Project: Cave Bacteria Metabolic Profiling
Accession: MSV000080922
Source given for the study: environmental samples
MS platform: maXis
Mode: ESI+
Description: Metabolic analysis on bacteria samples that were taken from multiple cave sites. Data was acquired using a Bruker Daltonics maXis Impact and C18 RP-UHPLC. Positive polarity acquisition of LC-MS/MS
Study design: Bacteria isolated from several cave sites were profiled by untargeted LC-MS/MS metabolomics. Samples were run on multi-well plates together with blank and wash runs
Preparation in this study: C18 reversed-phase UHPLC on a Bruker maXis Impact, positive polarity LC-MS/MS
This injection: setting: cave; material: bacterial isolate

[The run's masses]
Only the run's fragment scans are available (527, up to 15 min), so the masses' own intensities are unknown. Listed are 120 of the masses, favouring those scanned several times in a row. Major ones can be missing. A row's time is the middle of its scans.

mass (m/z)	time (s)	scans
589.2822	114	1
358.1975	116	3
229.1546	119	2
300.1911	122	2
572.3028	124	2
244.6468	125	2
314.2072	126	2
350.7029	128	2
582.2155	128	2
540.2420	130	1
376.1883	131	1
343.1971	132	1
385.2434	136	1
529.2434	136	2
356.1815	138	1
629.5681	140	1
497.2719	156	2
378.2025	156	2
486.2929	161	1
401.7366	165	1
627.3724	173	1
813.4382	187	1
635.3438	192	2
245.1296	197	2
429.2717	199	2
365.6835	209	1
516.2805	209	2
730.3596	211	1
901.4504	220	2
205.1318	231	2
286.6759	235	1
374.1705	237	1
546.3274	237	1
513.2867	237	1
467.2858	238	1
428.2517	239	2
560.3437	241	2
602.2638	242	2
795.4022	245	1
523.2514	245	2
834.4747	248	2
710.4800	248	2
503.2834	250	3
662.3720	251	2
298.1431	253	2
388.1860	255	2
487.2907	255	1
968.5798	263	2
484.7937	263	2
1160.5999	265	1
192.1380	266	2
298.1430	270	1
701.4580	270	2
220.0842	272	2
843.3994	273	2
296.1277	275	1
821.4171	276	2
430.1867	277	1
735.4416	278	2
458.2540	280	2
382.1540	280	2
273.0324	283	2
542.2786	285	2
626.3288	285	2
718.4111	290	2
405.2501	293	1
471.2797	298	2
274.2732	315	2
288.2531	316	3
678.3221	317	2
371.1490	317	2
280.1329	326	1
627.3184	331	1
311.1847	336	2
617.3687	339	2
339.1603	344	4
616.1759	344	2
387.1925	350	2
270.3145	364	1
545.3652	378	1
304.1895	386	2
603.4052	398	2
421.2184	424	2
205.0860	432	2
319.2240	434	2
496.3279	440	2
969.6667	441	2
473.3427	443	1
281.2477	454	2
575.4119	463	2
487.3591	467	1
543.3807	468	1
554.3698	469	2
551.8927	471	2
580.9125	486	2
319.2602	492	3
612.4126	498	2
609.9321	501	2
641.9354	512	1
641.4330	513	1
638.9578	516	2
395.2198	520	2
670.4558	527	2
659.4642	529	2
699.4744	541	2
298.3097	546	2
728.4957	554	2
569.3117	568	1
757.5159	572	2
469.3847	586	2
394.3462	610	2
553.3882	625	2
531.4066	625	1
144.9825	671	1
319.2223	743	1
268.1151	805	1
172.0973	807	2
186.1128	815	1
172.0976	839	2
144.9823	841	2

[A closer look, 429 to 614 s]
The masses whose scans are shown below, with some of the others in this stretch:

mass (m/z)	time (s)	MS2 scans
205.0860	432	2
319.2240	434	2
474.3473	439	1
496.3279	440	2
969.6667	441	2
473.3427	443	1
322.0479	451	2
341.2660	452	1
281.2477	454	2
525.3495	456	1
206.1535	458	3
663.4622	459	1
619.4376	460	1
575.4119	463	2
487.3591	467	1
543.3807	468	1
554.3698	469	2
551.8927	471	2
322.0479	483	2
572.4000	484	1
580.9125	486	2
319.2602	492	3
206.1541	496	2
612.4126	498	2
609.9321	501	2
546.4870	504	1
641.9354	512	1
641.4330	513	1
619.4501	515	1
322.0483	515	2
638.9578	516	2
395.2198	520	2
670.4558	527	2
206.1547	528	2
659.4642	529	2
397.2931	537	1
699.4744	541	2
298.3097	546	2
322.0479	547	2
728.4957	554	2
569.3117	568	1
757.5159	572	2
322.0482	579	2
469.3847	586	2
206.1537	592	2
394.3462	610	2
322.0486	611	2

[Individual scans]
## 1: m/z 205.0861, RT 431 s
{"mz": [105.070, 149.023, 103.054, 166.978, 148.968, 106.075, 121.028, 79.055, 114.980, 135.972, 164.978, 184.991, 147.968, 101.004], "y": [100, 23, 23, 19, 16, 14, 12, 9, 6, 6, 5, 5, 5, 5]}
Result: Likely formula C12H12O3 ([M+H]+, ion C12H13O3+).
Peaks: 79.055: C6H7+; 103.054: C8H7+; 105.070: C8H9+; 121.028: C7H5O2+; 149.023: C8H5O3+

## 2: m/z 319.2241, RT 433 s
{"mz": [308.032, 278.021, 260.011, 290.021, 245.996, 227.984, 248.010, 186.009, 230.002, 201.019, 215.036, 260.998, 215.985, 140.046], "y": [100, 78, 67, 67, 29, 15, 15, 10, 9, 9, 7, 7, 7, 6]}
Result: Best ion formula, uncertain: C18H32NaO3+. This ion alone may not settle the call. Some main peaks are unassigned, so the spectrum may be mixed.

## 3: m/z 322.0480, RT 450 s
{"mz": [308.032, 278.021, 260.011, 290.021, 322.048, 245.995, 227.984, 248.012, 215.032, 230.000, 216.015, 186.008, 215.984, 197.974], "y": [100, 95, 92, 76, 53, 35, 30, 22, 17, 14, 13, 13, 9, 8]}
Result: Losses from the precursor: CH4O to 290.021. Tentative formulas, best first: C13H12N3O5S+, score 0.39. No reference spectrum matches.

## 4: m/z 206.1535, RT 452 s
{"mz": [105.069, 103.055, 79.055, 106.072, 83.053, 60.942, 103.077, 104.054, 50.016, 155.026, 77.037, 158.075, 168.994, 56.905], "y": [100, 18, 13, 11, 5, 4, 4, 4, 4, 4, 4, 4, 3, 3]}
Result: Ion formula C13H20NO+; adduct and structure open. This scan alone may not settle the call.
Peaks: 79.055: C6H7+; 103.055: C8H7+; 105.069: C8H9+

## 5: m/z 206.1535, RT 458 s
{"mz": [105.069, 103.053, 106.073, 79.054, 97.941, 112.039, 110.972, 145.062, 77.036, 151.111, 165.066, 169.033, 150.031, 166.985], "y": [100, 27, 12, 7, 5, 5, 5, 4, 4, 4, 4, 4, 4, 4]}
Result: Ion formula C13H20NO+; adduct and structure open. This scan alone may not settle the call.
Peaks: 79.054: C6H7+; 103.053: C8H7+; 105.069: C8H9+; 151.111: C10H15O+

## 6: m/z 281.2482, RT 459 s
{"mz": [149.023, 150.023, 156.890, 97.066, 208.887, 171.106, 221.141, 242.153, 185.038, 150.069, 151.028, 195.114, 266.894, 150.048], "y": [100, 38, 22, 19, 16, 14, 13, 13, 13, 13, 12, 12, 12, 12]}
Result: Best ion formula, uncertain: C18H33O2+. This scan alone may not settle the call. Some main peaks are unassigned, so the spectrum may be mixed.

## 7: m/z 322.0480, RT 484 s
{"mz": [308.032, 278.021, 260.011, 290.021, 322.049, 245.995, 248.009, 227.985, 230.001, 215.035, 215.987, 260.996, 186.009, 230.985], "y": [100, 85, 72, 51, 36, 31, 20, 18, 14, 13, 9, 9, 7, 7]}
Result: Losses from the precursor: CH4O to 290.021. Tentative formulas, best first: C15H13ClNO5+, score 0.15. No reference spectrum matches.

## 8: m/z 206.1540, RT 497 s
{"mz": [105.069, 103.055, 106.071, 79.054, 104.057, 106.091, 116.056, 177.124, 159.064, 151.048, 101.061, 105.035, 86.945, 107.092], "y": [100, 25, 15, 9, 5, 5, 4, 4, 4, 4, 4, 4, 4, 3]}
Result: Ion formula C13H20NO+; adduct and structure open. This scan alone may not settle the call.
Peaks: 79.054: C6H7+; 103.055: C8H7+; 105.069: C8H9+

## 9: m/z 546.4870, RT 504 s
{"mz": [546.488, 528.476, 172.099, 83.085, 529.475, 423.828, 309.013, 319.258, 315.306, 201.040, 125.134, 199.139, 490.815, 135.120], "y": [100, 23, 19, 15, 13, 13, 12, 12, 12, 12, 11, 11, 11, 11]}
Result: Best ion formula, uncertain: C35H64NO3+.

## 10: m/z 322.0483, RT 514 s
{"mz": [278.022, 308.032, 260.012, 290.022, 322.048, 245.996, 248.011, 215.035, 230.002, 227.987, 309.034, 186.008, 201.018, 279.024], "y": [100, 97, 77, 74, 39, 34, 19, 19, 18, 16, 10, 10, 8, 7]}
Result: Losses from the precursor: CH4O to 290.022. Tentative formulas, best first: C13H12N3O5S+, score 0.55. Top candidate: [M+H]+ of C13H11N3O5S. If C13H12N3O5S+: fragments: 308.032 C12H10N3O5S+, 290.022 C12H8N3O4S+, 278.022 C11H8N3O4S+, 260.012 C11H6N3O3S+, 248.011 C10H6N3O3S+, 215.035 C12H7O4+. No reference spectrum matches.

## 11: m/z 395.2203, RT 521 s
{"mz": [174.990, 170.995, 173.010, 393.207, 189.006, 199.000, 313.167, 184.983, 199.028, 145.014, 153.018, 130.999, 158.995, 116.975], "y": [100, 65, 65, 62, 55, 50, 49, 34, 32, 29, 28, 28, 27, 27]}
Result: Formula: undetermined. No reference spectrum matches.

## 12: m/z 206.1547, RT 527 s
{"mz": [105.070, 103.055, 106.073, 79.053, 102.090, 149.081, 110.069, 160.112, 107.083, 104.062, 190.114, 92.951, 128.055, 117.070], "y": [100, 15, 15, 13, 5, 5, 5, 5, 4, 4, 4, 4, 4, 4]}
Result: Ion formula C13H20NO+; adduct and structure open. This scan alone may not settle the call.
Peaks: 79.053: C6H7+; 102.090: C5H12NO+; 103.055: C8H7+; 105.070: C8H9+; 160.112: C11H14N+

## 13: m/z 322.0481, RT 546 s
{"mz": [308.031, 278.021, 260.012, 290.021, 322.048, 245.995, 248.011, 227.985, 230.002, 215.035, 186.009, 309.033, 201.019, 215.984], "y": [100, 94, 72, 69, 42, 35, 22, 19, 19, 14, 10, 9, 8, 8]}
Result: Losses from the precursor: CH4O to 290.021. Tentative formulas, best first: C13H12N3O5S+, score 0.43. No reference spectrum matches.

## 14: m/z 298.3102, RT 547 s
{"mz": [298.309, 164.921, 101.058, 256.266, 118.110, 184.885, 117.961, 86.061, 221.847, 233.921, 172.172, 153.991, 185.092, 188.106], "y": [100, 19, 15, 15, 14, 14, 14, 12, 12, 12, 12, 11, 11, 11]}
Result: Best ion formula, uncertain: C19H40NO+. Some main peaks are unassigned, so the spectrum may be mixed.

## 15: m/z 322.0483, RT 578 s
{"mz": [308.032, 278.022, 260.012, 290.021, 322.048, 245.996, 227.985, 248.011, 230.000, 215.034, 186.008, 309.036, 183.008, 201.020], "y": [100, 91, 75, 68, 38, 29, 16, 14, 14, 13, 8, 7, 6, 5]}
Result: Losses from the precursor: CH4O to 290.021. Tentative formulas, best first: C13H12N3O5S+, score 0.56. Top candidate: [M+H]+ of C13H11N3O5S. If C13H12N3O5S+: fragment formulas: 308.032 C12H10N3O5S+, 290.021 C12H8N3O4S+, 278.022 C11H8N3O4S+, 260.012 C11H6N3O3S+, 248.011 C10H6N3O3S+, 215.034 C12H7O4+. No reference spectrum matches.

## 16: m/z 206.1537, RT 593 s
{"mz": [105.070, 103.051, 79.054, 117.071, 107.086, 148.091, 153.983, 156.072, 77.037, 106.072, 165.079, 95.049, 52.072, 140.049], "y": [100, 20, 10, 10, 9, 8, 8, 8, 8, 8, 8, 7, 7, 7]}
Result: Best ion formula, uncertain: C13H20NO+. Likely class: Benzene and substituted derivatives.
Peaks: 77.037: C6H5+; 79.054: C6H7+; 95.049: C6H7O+; 105.070: C8H9+; 107.086: C8H11+; 117.071: C9H9+

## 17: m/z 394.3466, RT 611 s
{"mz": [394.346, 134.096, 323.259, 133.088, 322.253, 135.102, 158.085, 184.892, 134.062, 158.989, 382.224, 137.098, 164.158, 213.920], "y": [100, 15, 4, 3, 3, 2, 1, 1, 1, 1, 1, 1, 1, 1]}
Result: Likely DODPA, CC(C)(C)CC(C)(C)c1ccc(Nc2ccc(C(C)(C)CC(C)(C)C)cc2)cc1 (C28H43N, [M+H]+). Likely class: Benzene and substituted derivatives.
Peaks: 134.096: C9H12N+; 322.253: C23H32N+ (piece *C(C)(C)c1ccc(Nc2ccc(C(C)(C)CC(C)(C)C)cc2)cc1); 394.346: precursor
Ranked candidates for C28H43N [M+H]+: DODPA, CC(C)(C)CC(C)(C)c1ccc(Nc2ccc(C(C)(C)CC(C)(C)C)cc2)cc1 (80%); none of these (20%)

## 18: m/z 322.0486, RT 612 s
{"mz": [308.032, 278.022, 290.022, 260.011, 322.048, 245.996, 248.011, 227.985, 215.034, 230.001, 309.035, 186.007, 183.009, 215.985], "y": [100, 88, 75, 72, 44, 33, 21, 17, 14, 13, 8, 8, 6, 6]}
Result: Losses from the precursor: CH4O to 290.022. Tentative formulas, best first: C13H12N3O5S+, score 0.65. Top candidate: [M+H]+ of C13H11N3O5S. If C13H12N3O5S+: peaks explained: 308.032 C12H10N3O5S+, 290.022 C12H8N3O4S+, 278.022 C11H8N3O4S+, 260.011 C11H6N3O3S+, 248.011 C10H6N3O3S+, 215.034 C12H7O4+. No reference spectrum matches.

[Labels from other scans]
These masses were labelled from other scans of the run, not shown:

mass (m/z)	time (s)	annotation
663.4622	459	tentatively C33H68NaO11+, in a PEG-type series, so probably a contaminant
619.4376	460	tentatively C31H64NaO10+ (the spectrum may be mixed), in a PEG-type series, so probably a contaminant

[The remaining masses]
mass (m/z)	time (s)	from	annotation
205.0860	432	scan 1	probably C12H12O3 [M+H]+
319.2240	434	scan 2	tentatively C18H32NaO3+ (the spectrum may be mixed)
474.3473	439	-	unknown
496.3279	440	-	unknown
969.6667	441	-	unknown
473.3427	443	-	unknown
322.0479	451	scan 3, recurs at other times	unknown (perhaps background, or a peak's tail)
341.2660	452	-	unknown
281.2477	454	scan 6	tentatively C18H33O2+ (the spectrum may be mixed)
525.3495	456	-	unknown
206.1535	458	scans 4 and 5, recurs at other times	probably C13H20NO+ (perhaps background, or a peak's tail)
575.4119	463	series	probably a PEG-type polymer or detergent, one of a series with steps of C2H4O
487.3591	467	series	probably a PEG-type polymer or detergent, one of a series with steps of C2H4O
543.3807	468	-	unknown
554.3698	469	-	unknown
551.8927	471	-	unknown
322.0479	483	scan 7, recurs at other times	unknown (perhaps background, or a peak's tail)
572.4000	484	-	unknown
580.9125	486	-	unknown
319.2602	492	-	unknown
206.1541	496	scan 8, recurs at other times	probably C13H20NO+ (perhaps background, or a peak's tail)
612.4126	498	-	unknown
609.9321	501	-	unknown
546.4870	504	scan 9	tentatively C35H64NO3+
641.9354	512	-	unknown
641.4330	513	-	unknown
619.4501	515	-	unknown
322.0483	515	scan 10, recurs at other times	unknown (perhaps background, or a peak's tail)
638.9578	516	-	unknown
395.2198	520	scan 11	unknown
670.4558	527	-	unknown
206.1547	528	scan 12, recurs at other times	probably C13H20NO+ (perhaps background, or a peak's tail)
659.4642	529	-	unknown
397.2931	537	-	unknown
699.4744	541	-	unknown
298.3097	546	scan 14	tentatively C19H40NO+ (the spectrum may be mixed)
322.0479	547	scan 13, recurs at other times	unknown (perhaps background, or a peak's tail)
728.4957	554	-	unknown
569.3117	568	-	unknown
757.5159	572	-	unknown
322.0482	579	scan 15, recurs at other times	unknown (perhaps background, or a peak's tail)
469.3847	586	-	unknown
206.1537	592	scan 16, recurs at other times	tentatively C13H20NO+ (perhaps background, or a peak's tail)
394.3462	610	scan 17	likely DODPA, C28H43N [M+H]+, usually a lab contaminant
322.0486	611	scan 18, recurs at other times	unknown (perhaps background, or a peak's tail)